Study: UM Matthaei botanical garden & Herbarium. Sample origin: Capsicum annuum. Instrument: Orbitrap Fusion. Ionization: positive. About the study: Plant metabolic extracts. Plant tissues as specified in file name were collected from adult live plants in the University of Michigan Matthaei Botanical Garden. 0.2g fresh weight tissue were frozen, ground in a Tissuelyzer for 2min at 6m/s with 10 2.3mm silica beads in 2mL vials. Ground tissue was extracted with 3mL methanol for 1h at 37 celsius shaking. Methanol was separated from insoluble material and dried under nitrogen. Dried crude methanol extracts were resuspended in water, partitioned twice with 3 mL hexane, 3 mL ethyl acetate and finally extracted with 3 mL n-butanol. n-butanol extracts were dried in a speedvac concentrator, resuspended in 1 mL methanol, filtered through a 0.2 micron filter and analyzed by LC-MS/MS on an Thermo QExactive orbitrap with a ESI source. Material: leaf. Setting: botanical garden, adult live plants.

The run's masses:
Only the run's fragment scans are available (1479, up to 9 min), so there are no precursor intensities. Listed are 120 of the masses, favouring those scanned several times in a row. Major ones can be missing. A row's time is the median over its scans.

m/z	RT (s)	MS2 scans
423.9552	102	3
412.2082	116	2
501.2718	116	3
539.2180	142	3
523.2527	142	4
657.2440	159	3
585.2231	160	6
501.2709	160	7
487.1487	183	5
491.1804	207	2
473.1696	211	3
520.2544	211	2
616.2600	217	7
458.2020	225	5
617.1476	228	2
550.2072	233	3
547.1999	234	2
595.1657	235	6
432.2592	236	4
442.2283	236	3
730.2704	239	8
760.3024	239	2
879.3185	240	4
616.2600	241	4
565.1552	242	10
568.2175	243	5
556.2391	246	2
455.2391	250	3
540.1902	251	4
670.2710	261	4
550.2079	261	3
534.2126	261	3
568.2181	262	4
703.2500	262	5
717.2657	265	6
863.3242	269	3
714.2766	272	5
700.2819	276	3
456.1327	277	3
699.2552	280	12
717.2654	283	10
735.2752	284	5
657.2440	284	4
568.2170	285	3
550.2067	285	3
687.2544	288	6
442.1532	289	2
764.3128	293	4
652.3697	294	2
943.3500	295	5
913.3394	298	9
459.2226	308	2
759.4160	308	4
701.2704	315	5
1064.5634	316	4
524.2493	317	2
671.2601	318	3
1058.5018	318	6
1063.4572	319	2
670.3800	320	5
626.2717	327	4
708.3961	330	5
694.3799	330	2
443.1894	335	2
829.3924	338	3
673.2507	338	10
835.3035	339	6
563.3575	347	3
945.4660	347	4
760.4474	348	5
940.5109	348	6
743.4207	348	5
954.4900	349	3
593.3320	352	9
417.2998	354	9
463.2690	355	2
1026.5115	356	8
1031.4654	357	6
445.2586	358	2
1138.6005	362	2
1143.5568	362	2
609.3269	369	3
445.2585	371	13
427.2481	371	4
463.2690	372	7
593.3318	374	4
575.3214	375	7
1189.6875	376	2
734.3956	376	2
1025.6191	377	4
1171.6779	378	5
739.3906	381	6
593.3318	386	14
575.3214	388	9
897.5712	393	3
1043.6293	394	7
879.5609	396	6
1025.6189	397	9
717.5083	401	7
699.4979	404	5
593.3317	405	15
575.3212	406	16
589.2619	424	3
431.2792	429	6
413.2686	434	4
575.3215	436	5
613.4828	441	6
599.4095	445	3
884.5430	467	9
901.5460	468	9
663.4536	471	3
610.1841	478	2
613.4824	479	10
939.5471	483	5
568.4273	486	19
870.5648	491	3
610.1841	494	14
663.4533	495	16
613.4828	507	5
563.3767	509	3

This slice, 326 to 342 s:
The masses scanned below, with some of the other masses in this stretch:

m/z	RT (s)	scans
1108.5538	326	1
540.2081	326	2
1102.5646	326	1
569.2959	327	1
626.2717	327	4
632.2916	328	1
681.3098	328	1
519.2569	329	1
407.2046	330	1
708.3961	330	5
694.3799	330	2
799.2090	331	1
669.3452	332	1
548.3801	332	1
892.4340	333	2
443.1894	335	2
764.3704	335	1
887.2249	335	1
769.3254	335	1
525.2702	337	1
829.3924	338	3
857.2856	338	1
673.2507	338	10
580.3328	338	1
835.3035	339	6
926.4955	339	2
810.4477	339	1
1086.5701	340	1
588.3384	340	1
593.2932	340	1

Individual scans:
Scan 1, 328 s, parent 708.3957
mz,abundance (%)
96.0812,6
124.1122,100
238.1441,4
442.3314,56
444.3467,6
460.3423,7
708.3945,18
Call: Tentative composition C37H58NO12+. Estimated probability 0.54.
Peaks:
  96.0812 C6H10N+
  124.1122 C8H14N+
  442.3314 C28H44NO3+
  444.3467 C28H46NO3+
  460.3423 C28H46NO4+
  708.3945 precursor

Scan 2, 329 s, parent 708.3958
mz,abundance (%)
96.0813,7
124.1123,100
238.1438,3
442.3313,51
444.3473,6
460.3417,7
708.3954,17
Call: Tentative composition C37H58NO12+. Estimated probability 0.54.
Peaks:
  96.0813 C6H10N+
  124.1123 C8H14N+
  442.3313 C28H44NO3+
  444.3473 C28H46NO3+
  460.3417 C28H46NO4+
  708.3954 precursor

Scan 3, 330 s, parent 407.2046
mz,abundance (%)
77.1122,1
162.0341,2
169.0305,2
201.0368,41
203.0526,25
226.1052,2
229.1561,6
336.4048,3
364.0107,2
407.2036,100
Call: Tentative formulas, best first: C20H32NaO7+ 0.09. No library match.

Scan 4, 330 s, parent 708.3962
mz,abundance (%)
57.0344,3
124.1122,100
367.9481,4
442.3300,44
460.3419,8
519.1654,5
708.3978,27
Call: Low-mass fragments fit 124.1122 C8H14N+. Tentative formulas, best first: C37H58NO12+ 0.32. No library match.

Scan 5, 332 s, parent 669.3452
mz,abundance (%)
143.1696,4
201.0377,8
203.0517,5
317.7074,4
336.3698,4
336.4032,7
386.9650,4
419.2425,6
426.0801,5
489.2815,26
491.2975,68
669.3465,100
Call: Ion C32H54NaO13+, likely [M+Na]+ of C32H54O13; structure open. Estimated probability 0.96.
Chance of each structure for C32H54O13 [M+Na]+:
  0.10 Lyciumoside VIII, C=CC(C)(CCC=C(C)CCC=C(C)C(O)CC=C(C)COC1OC(CO)C(O)C(O)C1O)OC1OC(CO)C(O)C(O)C1O
  0.90 other
Peaks:
  201.0377 C6H10NaO6+
  419.2425 C24H35O6+
  489.2815 C26H42NaO7+ (loss of C6H12O6)
  491.2975 C26H44NaO7+ (loss of C6H10O6)
  669.3465 precursor

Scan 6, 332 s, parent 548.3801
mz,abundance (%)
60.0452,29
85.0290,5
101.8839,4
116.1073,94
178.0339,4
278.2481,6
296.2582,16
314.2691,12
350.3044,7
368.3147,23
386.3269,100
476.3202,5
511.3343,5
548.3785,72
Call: Tentative composition C28H54NO9+. Estimated probability 0.84.
Peaks:
  60.0452 C2H6NO+
  85.0290 C4H5O2+
  116.1073 C6H14NO+
  178.0339 C5H8NO6+
  278.2481 C18H32NO+
  296.2582 C18H34NO2+
  314.2691 C18H36NO3+
  386.3269 C22H44NO4+ (loss of C6H10O5)
  548.3785 precursor

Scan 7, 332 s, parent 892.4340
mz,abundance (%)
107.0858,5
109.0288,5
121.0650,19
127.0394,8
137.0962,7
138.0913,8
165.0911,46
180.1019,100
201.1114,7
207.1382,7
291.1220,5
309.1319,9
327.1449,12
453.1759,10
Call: Low-mass fragments fit 165.0911 C10H13O2+, 138.0913 C8H12NO+, 137.0962 C9H13O+, 127.0394 C6H7O3+, 121.0650 C8H9O+, 109.0288 C6H5O2+. Formula: undetermined. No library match.

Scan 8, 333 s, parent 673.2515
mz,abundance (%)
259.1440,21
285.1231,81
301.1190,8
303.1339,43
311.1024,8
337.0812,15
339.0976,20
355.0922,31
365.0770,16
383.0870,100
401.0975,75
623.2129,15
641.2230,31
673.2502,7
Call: Ion C35H37N4O10+, likely [M+H]+ of C35H36N4O10; structure open. Estimated probability 0.87.
Peaks:
  259.1440 C15H19N2O2+
  285.1231 C16H17N2O3+
  301.1190 C16H17N2O4+
  303.1339 C16H19N2O4+
  311.1024 C17H15N2O4+
  337.0812 C18H13N2O5+
  339.0976 C18H15N2O5+
  355.0922 C18H15N2O6+
  365.0770 C19H13N2O6+
  383.0870 C19H15N2O7+
  401.0975 C19H17N2O8+
  623.2129 C34H31N4O8+
  641.2230 C34H33N4O9+ (loss of CH4O)
  673.2502 precursor

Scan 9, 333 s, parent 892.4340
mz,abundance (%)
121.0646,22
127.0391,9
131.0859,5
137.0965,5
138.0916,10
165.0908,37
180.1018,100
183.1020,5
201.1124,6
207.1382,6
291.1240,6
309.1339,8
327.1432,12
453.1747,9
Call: Low-mass fragments fit 138.0916 C8H12NO+, 127.0391 C6H7O3+, 121.0646 C8H9O+. Formula: undetermined. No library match.

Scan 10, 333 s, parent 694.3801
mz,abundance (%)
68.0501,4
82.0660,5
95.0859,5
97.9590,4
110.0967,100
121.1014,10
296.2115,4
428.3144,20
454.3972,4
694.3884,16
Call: Tentative composition C36H56NO12+. Another ion of the same compound would help confirm this. Estimated probability 0.74.
Peaks:
  68.0501 C4H6N+
  82.0660 C5H8N+
  95.0859 C7H11+
  110.0967 C7H12N+
  121.1014 C9H13+
  694.3884 precursor

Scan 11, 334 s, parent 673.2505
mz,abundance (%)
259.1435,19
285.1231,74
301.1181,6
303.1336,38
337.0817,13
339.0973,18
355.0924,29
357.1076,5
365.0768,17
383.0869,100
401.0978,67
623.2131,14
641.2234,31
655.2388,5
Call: Ion C35H37N4O10+, likely [M+H]+ of C35H36N4O10; structure open. Estimated probability 0.87.
Peaks:
  259.1435 C15H19N2O2+
  285.1231 C16H17N2O3+
  301.1181 C16H17N2O4+
  303.1336 C16H19N2O4+
  337.0817 C18H13N2O5+
  339.0973 C18H15N2O5+
  355.0924 C18H15N2O6+
  357.1076 C18H17N2O6+
  365.0768 C19H13N2O6+
  383.0869 C19H15N2O7+
  401.0978 C19H17N2O8+
  623.2131 C34H31N4O8+
  641.2234 C34H33N4O9+ (loss of CH4O)
  655.2388 C35H35N4O9+ (loss of H2O)

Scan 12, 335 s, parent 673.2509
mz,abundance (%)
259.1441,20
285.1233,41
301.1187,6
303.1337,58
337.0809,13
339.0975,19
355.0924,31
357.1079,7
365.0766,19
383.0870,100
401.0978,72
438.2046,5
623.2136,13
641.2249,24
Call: Ion C35H37N4O10+, likely [M+H]+ of C35H36N4O10; structure open. Estimated probability 0.87. Likely class: Tetrapyrroles and derivatives.
Peaks:
  259.1441 C15H19N2O2+
  285.1233 C16H17N2O3+
  301.1187 C16H17N2O4+
  303.1337 C16H19N2O4+
  339.0975 C18H15N2O5+
  355.0924 C18H15N2O6+
  357.1079 C18H17N2O6+
  365.0766 C19H13N2O6+
  383.0870 C19H15N2O7+
  401.0978 C19H17N2O8+
  623.2136 C34H31N4O8+
  641.2249 C34H33N4O9+ (loss of CH4O)

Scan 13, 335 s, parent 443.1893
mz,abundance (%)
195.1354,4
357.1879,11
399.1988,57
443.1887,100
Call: Ion C19H32NaO10+, likely [M+Na]+ of C19H32O10; structure open. Estimated probability 0.98.
Peaks:
  195.1354 C10H20NaO2+
  357.1879 C16H30NaO7+ (loss of C3H2O3)
  399.1988 C18H32NaO8+ (loss of CO2)
  443.1887 precursor

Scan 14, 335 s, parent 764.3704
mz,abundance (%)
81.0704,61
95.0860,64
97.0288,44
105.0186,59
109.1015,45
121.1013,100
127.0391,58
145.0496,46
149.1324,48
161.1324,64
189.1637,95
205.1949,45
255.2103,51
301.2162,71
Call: Ion C35H58NO17+, likely [M+NH4]+ of C35H54O17; structure open. Estimated probability 0.95.
Peaks:
  81.0704 C6H9+
  95.0860 C7H11+
  97.0288 C5H5O2+
  105.0186 C3H5O4+
  109.1015 C8H13+
  121.1013 C9H13+
  127.0391 C6H7O3+
  145.0496 C6H9O4+
  149.1324 C11H17+
  161.1324 C12H17+
  189.1637 C14H21+
  205.1949 C15H25+
  255.2103 C19H27+
  301.2162 C20H29O2+

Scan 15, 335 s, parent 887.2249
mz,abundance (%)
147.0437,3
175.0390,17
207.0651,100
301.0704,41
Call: Composition C41H43O22+; not identified further. This scan alone may not settle the call. Estimated probability 0.91.
Peaks:
  175.0390 C10H7O3+
  207.0651 C11H11O4+
  301.0704 C16H13O6+

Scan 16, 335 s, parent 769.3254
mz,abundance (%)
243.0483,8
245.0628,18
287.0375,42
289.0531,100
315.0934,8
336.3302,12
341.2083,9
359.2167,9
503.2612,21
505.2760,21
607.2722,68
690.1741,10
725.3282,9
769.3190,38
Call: Elutes with scan 14, and the two masses fit one molecule, C35H54O17, as [M+NH4]+ there and [M+Na]+ here. The ion is then C35H54NaO17+.
Peaks:
  243.0483 C8H12NaO7+
  245.0628 C8H14NaO7+
  287.0375 C9H12NaO9+
  289.0531 C9H14NaO9+
  341.2083 C20H30NaO3+
  503.2612 C26H40NaO8+
  505.2760 C26H42NaO8+
  607.2722 C29H44NaO12+ (loss of C6H10O5)
  769.3190 precursor

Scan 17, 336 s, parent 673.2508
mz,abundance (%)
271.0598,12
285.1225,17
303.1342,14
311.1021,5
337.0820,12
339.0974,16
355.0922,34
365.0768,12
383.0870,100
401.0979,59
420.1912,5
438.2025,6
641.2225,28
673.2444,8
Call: Ion C35H37N4O10+, likely [M+H]+ of C35H36N4O10; structure open. Estimated probability 0.87.
Peaks:
  271.0598 C15H11O5+
  303.1342 C16H19N2O4+
  311.1021 C17H15N2O4+
  337.0820 C18H13N2O5+
  339.0974 C18H15N2O5+
  355.0922 C18H15N2O6+
  365.0768 C19H13N2O6+
  383.0870 C19H15N2O7+
  401.0979 C19H17N2O8+
  420.1912 C24H26N3O4+
  438.2025 C24H28N3O5+
  673.2444 precursor

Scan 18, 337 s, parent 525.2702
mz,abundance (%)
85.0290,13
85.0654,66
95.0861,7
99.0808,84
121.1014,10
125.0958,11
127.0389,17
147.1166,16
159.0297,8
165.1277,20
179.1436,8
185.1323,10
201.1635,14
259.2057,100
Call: Tentative composition C27H41O10+. Another ion of the same compound would help confirm this. Estimated probability 0.54.
Peaks:
  85.0290 C4H5O2+
  85.0654 C5H9O+
  95.0861 C7H11+
  99.0808 C6H11O+
  121.1014 C9H13+
  125.0958 C8H13O+
  127.0389 C6H7O3+
  147.1166 C11H15+
  159.0297 C6H7O5+
  165.1277 C11H17O+
  179.1436 C12H19O+
  185.1323 C14H17+
  201.1635 C15H21+
  259.2057 C18H27O+

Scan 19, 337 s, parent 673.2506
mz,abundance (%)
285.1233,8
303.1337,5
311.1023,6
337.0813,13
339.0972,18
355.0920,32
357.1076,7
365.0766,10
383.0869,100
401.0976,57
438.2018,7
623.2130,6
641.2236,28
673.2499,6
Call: Ion C35H37N4O10+, likely [M+H]+ of C35H36N4O10; structure open. Estimated probability 0.87.
Peaks:
  285.1233 C16H17N2O3+
  303.1337 C16H19N2O4+
  311.1023 C17H15N2O4+
  337.0813 C18H13N2O5+
  339.0972 C18H15N2O5+
  355.0920 C18H15N2O6+
  357.1076 C18H17N2O6+
  365.0766 C19H13N2O6+
  383.0869 C19H15N2O7+
  401.0976 C19H17N2O8+
  438.2018 C24H28N3O5+
  623.2130 C34H31N4O8+
  641.2236 C34H33N4O9+ (loss of CH4O)
  673.2499 precursor

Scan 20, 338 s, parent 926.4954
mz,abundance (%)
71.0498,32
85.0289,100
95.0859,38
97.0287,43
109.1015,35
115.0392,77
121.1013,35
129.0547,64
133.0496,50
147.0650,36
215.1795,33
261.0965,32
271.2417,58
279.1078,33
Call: Low-mass fragments fit 147.0650 C6H11O4+, 133.0496 C5H9O4+, 129.0547 C6H9O3+, 121.1013 C9H13+, 115.0392 C5H7O3+, 109.1015 C8H13+, 97.0287 C5H5O2+, 95.0859 C7H11+, 85.0289 C4H5O2+. Formula: undetermined. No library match.

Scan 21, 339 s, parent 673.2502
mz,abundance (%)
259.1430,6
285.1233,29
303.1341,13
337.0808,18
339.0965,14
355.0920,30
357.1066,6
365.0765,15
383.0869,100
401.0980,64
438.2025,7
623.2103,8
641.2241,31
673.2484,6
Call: Ion C35H37N4O10+, likely [M+H]+ of C35H36N4O10; structure open. Estimated probability 0.87. Likely class: Tetrapyrroles and derivatives.
Peaks:
  285.1233 C16H17N2O3+
  303.1341 C16H19N2O4+
  355.0920 C18H15N2O6+
  365.0765 C19H13N2O6+
  383.0869 C19H15N2O7+
  401.0980 C19H17N2O8+
  438.2025 C24H28N3O5+
  641.2241 C34H33N4O9+ (loss of CH4O)
  673.2484 precursor

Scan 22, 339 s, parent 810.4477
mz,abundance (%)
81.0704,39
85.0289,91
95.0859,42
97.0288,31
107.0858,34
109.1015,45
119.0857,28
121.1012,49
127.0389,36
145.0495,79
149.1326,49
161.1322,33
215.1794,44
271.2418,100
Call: Likely Lyciumoside II, C=CC(C)(CCC=C(C)CCC=C(C)CCC=C(C)COC1OC(CO)C(O)C(O)C1OC1OC(CO)C(O)C(O)C1O)OC1OC(CO)C(O)C(O)C1O or a close isomer (C38H64O17, [M+NH4]+). Estimated probability 0.71.
Peaks:
  81.0704 C6H9+
  85.0289 C4H5O2+
  95.0859 C7H11+
  97.0288 C5H5O2+
  107.0858 C8H11+
  109.1015 C8H13+
  119.0857 C9H11+
  121.1012 C9H13+
  127.0389 C6H7O3+
  145.0495 C6H9O4+
  149.1326 C11H17+
  161.1322 C12H17+
  215.1794 C16H23+
  271.2418 C20H31+

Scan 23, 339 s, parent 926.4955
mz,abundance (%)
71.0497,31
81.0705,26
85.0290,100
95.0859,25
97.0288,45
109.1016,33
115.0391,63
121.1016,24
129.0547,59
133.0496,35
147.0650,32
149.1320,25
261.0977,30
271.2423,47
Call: Low-mass fragments fit 147.0650 C6H11O4+, 133.0496 C5H9O4+, 129.0547 C6H9O3+, 121.1016 C9H13+, 115.0391 C5H7O3+, 109.1016 C8H13+, 97.0288 C5H5O2+, 95.0859 C7H11+. Formula: undetermined. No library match.

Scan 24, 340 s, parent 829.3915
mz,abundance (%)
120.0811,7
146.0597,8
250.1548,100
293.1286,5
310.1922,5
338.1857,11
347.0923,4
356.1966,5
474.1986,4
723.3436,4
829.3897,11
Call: Low-mass fragments fit 146.0597 C9H8NO+, 120.0811 C8H10N+. Formula: undetermined. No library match.

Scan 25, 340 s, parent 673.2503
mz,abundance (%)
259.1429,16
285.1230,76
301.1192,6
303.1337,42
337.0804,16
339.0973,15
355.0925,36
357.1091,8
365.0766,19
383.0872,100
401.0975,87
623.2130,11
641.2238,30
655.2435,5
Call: Ion C35H37N4O10+, likely [M+H]+ of C35H36N4O10; structure open. Estimated probability 0.87.
Peaks:
  285.1230 C16H17N2O3+
  301.1192 C16H17N2O4+
  303.1337 C16H19N2O4+
  337.0804 C15H15NO8+•
  339.0973 C18H15N2O5+
  355.0925 C18H15N2O6+
  357.1091 C18H17N2O6+
  365.0766 C19H13N2O6+
  383.0872 C19H15N2O7+
  401.0975 C19H17N2O8+
  623.2130 C34H31N4O8+
  641.2238 C34H33N4O9+ (loss of CH4O)

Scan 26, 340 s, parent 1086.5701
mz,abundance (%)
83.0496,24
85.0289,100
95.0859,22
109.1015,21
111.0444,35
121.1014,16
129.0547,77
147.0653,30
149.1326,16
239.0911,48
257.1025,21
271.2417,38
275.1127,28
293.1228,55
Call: [M+NH4]+ of C50H84O24; a weak lead is C=CC(C)(CCC=C(C)CCC=C(C)CCC=C(C)COC1OC(COC2OC(C)C(O)C(O)C2O)C(OC2OC(C)C(O)C(O)C2O)C(O)C1O)OC1OC(CO)C(OC2OC(C)C(O)C(O)C2O)C(O)C1O or something close to it. Estimated probability 0.51.
Chance of each structure for C50H84O24 [M+NH4]+:
  0.29 C=CC(C)(CCC=C(C)CCC=C(C)CCC=C(C)COC1OC(COC2OC(C)C(O)C(O)C2O)C(OC2OC(C)C(O)C(O)C2O)C(O)C1O)OC1OC(CO)C(OC2OC(C)C(O)C(O)C2O)C(O)C1O
  0.71 other
Peaks:
  83.0496 C5H7O+
  85.0289 C4H5O2+
  95.0859 C7H11+
  109.1015 C8H13+
  111.0444 C6H7O2+
  121.1014 C9H13+
  129.0547 C6H9O3+
  147.0653 C6H11O4+
  149.1326 C11H17+
  239.0911 C12H15O5+
  257.1025 C12H17O6+
  271.2417 C20H31+
  275.1127 C12H19O7+
  293.1228 C12H21O8+

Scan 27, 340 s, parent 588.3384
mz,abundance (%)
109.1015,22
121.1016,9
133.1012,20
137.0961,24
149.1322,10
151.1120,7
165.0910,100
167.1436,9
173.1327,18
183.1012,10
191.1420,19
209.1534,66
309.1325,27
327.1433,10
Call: Ion C29H50NO11+, likely [M+NH4]+ of C29H46O11; structure open. This scan alone may not settle the call. Estimated probability 0.84.
Peaks:
  109.1015 C8H13+
  121.1016 C9H13+
  133.1012 C10H13+
  137.0961 C9H13O+
  149.1322 C11H17+
  151.1120 C10H15O+
  165.0910 C10H13O2+
  167.1436 C11H19O+
  173.1327 C13H17+
  183.1012 C10H15O3+
  209.1534 C13H21O2+
  309.1325 C16H21O6+
  327.1433 C16H23O7+

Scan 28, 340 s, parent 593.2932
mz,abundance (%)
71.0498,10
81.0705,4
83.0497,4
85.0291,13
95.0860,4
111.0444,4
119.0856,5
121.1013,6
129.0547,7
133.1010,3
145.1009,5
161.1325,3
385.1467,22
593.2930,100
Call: Appears at about the same time as scan 27, and the two masses fit one molecule, C29H46O11, as [M+NH4]+ there and [M+Na]+ here. The ion is then C29H46NaO11+.
Peaks:
  71.0498 C4H7O+
  81.0705 C6H9+
  83.0497 C5H7O+
  85.0291 C4H5O2+
  95.0860 C7H11+
  111.0444 C6H7O2+
  119.0856 C9H11+
  121.1013 C9H13+
  129.0547 C6H9O3+
  133.1010 C10H13+
  145.1009 C11H13+
  161.1325 C12H17+
  385.1467 C16H26NaO9+
  593.2930 precursor

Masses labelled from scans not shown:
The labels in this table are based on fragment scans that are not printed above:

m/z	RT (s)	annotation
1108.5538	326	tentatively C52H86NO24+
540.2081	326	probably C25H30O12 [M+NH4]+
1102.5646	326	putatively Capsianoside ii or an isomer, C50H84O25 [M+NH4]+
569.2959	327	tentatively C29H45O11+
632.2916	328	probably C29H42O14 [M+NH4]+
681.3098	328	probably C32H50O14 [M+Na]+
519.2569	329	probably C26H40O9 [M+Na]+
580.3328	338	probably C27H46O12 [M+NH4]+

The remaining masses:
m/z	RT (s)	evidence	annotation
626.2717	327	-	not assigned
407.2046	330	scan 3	not assigned
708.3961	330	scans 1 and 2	tentatively C37H58NO12+
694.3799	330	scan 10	tentatively C36H56NO12+
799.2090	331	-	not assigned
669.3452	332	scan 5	probably C32H54O13 [M+Na]+
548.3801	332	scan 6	tentatively C28H54NO9+
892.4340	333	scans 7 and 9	not assigned
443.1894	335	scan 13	probably C19H32O10 [M+Na]+
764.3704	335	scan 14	probably C35H54O17 [M+NH4]+
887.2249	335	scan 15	probably C41H43O22+
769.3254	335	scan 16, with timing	probably [M+Na]+ of the molecule that gives 764.3704 (C35H54O17)
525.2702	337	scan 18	tentatively C27H41O10+
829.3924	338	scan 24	not assigned
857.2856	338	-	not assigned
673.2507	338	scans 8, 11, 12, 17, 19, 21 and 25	probably C35H36N4O10 [M+H]+
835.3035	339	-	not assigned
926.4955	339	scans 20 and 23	not assigned
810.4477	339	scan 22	likely Lyciumoside II or an isomer, C38H64O17 [M+NH4]+
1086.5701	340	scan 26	tentatively C=CC(C)(CCC=C(C)CCC=C(C)CCC=C(C)COC1OC(COC2OC(C)C(O)C(O)C2O)C(OC2OC(C)C(O)C(O)C2O)C(O)C1O)OC1OC(CO)C(OC2OC(C)C(O)C(O)C2O)C(O)C1O or an isomer, C50H84O24 [M+NH4]+
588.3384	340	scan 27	probably C29H46O11 [M+NH4]+
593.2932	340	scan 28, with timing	probably [M+Na]+ of the molecule that gives 588.3384 (C29H46O11)

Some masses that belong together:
- At 335 s, 2 masses probably come from one molecule, C35H54O17: 764.3704 [M+NH4]+ and 769.3254 [M+Na]+.
- At 340 s, 2 masses probably come from one molecule, C29H46O11: 588.3384 [M+NH4]+ and 593.2932 [M+Na]+.